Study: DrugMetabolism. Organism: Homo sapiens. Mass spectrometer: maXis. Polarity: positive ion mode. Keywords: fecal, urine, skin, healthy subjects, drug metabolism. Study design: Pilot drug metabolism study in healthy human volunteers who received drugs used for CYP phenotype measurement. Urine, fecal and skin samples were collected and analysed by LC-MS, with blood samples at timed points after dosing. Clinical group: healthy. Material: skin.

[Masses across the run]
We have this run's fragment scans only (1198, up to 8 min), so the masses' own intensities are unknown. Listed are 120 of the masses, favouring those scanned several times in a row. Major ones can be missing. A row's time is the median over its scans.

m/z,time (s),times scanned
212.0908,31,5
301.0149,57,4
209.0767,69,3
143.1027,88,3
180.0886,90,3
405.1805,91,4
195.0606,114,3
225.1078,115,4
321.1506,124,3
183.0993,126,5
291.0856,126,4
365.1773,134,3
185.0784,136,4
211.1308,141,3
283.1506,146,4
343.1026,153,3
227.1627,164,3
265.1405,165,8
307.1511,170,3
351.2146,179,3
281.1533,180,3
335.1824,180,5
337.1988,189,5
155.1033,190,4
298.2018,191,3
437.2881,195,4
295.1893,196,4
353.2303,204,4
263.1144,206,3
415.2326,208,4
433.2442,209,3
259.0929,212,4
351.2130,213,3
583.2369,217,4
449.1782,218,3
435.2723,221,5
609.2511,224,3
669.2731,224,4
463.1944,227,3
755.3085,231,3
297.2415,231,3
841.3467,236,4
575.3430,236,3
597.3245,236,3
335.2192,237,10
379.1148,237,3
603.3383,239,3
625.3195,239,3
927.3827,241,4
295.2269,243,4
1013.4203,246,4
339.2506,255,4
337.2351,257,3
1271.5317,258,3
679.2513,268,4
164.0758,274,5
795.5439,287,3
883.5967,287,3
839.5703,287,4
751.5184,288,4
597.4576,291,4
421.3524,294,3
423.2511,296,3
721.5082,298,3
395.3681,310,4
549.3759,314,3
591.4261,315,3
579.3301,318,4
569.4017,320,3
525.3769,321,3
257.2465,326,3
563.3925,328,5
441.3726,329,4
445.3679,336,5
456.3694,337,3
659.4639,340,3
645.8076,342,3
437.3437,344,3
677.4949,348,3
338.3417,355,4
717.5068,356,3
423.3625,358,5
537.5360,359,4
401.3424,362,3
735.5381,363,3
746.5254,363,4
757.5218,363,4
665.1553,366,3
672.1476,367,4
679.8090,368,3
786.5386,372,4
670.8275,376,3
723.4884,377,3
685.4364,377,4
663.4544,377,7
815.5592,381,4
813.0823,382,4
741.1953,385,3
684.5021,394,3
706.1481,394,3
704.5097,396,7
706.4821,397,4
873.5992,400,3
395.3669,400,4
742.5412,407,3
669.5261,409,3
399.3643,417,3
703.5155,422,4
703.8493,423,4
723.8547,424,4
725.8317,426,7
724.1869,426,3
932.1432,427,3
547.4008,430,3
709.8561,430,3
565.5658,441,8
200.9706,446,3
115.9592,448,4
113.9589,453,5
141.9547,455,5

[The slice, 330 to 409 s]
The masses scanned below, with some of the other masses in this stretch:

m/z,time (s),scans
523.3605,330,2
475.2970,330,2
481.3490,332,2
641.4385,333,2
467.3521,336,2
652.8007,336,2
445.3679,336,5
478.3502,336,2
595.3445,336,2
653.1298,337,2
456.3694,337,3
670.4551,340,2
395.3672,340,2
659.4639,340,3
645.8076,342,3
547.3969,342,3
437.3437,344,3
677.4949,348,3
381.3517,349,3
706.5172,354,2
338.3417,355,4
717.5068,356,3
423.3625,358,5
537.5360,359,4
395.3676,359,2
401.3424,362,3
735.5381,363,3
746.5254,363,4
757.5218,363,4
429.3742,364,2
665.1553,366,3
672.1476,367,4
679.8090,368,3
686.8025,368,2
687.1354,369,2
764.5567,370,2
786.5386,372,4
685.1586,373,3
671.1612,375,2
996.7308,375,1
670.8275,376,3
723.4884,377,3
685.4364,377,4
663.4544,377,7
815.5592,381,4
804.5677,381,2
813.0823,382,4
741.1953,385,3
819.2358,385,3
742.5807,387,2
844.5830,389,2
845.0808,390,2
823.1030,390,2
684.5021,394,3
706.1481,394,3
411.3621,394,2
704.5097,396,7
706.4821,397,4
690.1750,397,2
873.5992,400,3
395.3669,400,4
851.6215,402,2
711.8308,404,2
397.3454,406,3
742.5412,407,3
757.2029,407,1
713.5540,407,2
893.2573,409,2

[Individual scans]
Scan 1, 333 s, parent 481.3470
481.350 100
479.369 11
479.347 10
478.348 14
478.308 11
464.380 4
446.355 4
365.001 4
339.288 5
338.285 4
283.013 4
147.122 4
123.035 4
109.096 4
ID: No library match. Formula: undetermined.

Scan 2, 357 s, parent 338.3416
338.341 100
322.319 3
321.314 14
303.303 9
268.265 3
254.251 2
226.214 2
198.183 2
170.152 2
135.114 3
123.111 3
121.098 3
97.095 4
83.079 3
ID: Likely the lipid FA 22:1 amide (C22H43NO, [M+H]+).

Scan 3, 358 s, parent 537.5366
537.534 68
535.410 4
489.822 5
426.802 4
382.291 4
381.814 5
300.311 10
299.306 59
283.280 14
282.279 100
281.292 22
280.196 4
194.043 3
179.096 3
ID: [M+H]+ of C34H68N2O2; a weak lead is N-[2-(hexadecanoylamino)ethyl]hexadecanamide, CCCCCCCCCCCCCCCC(=O)NCCNC(=O)CCCCCCCCCCCCCCC or something close to it. (p = 0.63). Likely class: Fatty Acyls. A better scan would help confirm this.
Assigned peaks:
537.534: precursor
299.306: C18H39N2O+
282.279: C18H36NO+
281.292: C18H37N2+

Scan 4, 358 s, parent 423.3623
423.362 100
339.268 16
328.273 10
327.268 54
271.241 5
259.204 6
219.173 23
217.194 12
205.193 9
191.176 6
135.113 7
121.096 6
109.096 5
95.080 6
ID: Ion C30H47O+, likely [M+H]+ of C30H46O; structure open. (p = 0.85).
Assigned peaks:
423.362: precursor
339.268: C24H35O+ loss of C6H12
327.268: C23H35O+ loss of C7H12
271.241: C20H31+
259.204: C18H27O+
219.173: C15H23O+
217.194: C16H25+
205.193: C15H25+

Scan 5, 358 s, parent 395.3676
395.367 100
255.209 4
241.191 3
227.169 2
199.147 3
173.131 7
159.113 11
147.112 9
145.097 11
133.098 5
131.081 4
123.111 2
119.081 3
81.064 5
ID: Tentative composition C29H47+.

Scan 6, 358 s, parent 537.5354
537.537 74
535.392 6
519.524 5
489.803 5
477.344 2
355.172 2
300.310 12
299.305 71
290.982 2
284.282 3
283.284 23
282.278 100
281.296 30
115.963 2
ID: [M+H]+ of C34H68N2O2; a weak lead is N-[2-(hexadecanoylamino)ethyl]hexadecanamide, CCCCCCCCCCCCCCCC(=O)NCCNC(=O)CCCCCCCCCCCCCCC or something close to it. (p = 0.65). Likely class: Fatty Acyls.
Assigned peaks:
537.537: precursor
519.524: C34H67N2O+ loss of H2O
299.305: C18H39N2O+
282.278: C18H36NO+
281.296: C18H37N2+

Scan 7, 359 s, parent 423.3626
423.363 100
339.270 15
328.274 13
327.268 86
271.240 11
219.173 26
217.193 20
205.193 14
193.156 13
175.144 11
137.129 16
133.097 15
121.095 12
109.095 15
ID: Ion C30H47O+, likely [M+H]+ of C30H46O; structure open. (p = 0.84).
Assigned peaks:
423.363: precursor
339.270: C24H35O+ loss of C6H12
327.268: C23H35O+ loss of C7H12
271.240: C20H31+
219.173: C15H23O+
217.193: C16H25+
205.193: C15H25+

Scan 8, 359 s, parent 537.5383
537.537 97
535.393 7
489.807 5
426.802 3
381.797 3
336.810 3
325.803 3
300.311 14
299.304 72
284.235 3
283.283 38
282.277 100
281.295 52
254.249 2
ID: [M+H]+ of C34H68N2O2; a weak lead is N-[2-(hexadecanoylamino)ethyl]hexadecanamide, CCCCCCCCCCCCCCCC(=O)NCCNC(=O)CCCCCCCCCCCCCCC or something close to it. (p = 0.66). Likely class: Fatty Acyls.
Assigned peaks:
537.537: precursor
299.304: C18H39N2O+
282.277: C18H36NO+
281.295: C18H37N2+

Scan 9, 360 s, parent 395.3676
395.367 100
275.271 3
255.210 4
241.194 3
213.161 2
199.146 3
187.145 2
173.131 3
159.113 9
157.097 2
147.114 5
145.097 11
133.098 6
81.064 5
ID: Tentative composition C29H47+. A better scan would help confirm this.

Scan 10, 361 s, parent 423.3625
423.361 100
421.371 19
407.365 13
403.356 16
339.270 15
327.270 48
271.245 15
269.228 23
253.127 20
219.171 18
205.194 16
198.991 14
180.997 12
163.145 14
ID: Tentative composition C30H47O+. A better scan would help confirm this.

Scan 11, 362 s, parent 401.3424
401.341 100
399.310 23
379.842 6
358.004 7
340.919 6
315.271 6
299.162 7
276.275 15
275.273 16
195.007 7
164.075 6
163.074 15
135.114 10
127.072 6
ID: Tentative composition C27H45O2+. A better scan would help confirm this.

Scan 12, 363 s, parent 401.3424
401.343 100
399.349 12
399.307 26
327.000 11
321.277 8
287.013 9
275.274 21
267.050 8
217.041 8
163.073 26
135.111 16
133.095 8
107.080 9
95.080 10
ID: Ion formula C27H45O2+; adduct and structure open. A better scan would help confirm this.

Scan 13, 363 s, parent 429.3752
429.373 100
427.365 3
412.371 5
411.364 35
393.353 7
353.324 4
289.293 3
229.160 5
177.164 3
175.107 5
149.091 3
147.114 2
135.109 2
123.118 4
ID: Ion formula C29H49O2+; adduct and structure open. A better scan would help confirm this. (p = 0.95).
Assigned peaks:
429.373: precursor
411.364: C29H47O+ loss of H2O
393.353: C29H45+ loss of 2 H2O
177.164: C13H21+
123.118: C9H15+

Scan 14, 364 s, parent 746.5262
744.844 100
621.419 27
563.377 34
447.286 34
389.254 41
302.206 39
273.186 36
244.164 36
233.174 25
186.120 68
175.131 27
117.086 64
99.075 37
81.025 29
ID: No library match. Formula: undetermined.

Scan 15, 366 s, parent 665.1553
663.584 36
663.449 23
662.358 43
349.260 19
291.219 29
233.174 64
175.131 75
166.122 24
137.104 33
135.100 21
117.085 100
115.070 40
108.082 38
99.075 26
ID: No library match. Formula: undetermined. Small ions: 135.100 C6H15O3+, 108.082 C7H10N+.

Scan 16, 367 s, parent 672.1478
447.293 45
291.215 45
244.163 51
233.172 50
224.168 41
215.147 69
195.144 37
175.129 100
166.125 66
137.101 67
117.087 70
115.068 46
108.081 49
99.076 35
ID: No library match. Formula: undetermined. Small ions: 108.081 C7H10N+.

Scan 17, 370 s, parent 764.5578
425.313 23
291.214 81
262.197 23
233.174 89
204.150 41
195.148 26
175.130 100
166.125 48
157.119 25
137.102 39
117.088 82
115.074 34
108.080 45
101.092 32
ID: Tentative composition C42H79NNaO9+. This ion alone may not settle the call. (p = 0.56).
Assigned peaks:
291.214: C15H31O5+
233.174: C12H25O4+
115.074: C6H11O2+
108.080: C7H10N+

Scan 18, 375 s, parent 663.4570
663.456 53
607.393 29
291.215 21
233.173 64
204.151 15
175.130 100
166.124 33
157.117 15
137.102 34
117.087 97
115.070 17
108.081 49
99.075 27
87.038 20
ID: Ion formula C42H64O4P+; adduct and structure open. A better scan would help confirm this. Much of the strong signal is not assigned to this ion.

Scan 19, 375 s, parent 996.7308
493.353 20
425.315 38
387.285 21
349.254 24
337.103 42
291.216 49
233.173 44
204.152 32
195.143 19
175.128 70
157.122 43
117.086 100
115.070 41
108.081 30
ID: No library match. Formula: undetermined. Small ions: 108.081 C7H10N+.

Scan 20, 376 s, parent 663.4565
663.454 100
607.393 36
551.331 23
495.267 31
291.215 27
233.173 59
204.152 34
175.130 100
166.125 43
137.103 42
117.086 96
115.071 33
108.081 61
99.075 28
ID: Tentative composition C42H64O4P+. A better scan would help confirm this. Much of the strong signal is not assigned to this ion.

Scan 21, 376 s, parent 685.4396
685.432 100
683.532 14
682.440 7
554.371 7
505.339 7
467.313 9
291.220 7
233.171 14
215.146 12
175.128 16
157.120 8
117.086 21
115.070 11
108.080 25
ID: Tentative composition C42H63NaO4P+. This ion alone may not settle the call. Much of the strong signal is not assigned to this ion.

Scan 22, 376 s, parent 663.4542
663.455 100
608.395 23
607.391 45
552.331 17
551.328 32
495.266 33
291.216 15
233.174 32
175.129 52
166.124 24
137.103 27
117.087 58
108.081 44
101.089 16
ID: Ion formula C42H64O4P+; adduct and structure open. A better scan would help confirm this.

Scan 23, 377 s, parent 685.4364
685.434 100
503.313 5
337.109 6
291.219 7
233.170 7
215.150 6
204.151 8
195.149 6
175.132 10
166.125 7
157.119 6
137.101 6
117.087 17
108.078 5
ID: Ion formula C42H63NaO4P+; adduct and structure open. This ion alone may not settle the call.

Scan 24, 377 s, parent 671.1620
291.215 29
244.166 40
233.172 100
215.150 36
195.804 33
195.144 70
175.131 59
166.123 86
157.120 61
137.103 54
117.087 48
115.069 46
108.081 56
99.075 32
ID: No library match. Formula: undetermined. Small ions: 166.123 C10H16NO+, 108.081 C7H10N+.

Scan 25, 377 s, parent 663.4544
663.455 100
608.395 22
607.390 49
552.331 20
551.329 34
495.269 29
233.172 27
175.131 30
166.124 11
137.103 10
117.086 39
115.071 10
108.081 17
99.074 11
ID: Ion formula C42H64O4P+; adduct and structure open. A better scan would help confirm this.

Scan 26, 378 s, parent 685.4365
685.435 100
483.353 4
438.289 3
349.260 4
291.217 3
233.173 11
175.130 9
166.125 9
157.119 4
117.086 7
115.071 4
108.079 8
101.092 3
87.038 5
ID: Ion formula C42H63NaO4P+; adduct and structure open. This ion alone may not settle the call.

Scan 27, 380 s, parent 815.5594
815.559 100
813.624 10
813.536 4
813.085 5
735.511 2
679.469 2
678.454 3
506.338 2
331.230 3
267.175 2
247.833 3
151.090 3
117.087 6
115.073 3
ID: Tentative composition C46H81NaO8P+. This ion alone may not settle the call.

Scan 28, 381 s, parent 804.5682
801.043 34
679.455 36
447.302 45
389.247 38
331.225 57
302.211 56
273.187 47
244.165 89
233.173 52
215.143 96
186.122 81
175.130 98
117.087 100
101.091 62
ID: Tentative composition C45H79N3O7P+. This ion alone may not settle the call. (p = 0.54).
Assigned peaks:
302.211: C19H28NO2+
244.165: C11H22N3O3+
233.173: C12H25O4+
215.143: C15H19O+
186.122: C8H16N3O2+

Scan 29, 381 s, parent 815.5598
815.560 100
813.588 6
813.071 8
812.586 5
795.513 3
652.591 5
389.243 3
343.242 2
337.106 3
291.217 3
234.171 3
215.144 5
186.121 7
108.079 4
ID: Tentative composition C46H81NaO8P+. This ion alone may not settle the call.

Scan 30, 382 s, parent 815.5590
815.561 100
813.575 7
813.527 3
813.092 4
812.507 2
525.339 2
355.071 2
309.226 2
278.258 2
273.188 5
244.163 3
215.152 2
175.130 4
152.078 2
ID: Tentative composition C46H81NaO8P+. This ion alone may not settle the call.

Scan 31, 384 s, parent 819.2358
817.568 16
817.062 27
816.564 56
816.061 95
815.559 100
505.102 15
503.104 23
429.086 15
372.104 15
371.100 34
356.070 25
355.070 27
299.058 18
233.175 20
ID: Reads as siloxane background ion. A better scan would help confirm this. (p = 0.93)

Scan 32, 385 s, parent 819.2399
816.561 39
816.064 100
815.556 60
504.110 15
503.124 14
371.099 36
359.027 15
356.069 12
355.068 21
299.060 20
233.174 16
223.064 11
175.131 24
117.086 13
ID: Reads as siloxane background ion. A better scan would help confirm this. (p = 0.93)

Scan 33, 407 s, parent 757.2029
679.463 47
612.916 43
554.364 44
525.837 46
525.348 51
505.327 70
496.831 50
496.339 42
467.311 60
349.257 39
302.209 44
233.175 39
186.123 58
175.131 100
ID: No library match. Formula: undetermined.

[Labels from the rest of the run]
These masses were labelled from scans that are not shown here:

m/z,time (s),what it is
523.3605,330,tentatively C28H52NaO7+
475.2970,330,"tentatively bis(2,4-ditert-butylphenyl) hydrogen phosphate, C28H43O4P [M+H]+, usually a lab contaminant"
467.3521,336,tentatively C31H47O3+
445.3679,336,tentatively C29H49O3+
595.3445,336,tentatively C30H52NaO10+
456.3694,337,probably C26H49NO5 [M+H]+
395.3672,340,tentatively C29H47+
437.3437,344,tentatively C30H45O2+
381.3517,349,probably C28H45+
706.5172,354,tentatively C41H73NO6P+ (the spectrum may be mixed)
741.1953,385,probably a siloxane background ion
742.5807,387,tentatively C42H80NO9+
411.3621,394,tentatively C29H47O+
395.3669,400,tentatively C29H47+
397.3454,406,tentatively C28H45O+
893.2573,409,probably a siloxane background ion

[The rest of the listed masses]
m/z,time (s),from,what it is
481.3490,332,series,"likely a PEG-type polymer or detergent, one of a series with steps of C2H4O"
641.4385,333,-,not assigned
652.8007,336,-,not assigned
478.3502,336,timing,probably [M+Na]+ of the molecule that gives 456.3694 (C26H49NO5)
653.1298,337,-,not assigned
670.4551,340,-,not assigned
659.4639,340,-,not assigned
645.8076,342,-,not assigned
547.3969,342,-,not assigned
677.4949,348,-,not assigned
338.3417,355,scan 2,"likely FA 22:1 amide, C22H43NO [M+H]+, usually a lab contaminant"
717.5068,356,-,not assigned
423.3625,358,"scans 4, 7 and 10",probably C30H46O [M+H]+
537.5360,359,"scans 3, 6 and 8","tentatively N-[2-(hexadecanoylamino)ethyl]hexadecanamide or an isomer, C34H68N2O2 [M+H]+, usually a lab contaminant"
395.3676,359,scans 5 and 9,tentatively C29H47+
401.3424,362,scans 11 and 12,tentatively C27H45O2+
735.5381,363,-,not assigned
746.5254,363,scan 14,not assigned
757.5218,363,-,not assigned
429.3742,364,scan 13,probably C29H49O2+
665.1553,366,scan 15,not assigned
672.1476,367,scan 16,not assigned
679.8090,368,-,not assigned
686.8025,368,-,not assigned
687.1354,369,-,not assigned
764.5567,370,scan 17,tentatively C42H79NNaO9+
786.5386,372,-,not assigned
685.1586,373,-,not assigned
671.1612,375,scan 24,not assigned
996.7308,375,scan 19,not assigned
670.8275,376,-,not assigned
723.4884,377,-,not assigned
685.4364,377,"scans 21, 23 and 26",tentatively C42H63NaO4P+ (the spectrum may be mixed)
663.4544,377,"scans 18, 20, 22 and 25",probably C42H64O4P+ (the spectrum may be mixed)
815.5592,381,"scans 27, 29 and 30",tentatively C46H81NaO8P+
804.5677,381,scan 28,tentatively C45H79N3O7P+
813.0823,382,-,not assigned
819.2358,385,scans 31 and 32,probably a siloxane background ion
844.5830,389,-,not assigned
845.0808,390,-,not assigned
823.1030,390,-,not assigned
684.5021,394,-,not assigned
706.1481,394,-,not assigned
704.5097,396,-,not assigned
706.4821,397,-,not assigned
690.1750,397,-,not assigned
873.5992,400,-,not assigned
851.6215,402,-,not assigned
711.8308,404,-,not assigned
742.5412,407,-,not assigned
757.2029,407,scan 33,not assigned
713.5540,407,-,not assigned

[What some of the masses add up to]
- At 337 s, 2 masses probably come from one molecule, C26H49NO5: 456.3694 [M+H]+ and 478.3502 [M+Na]+.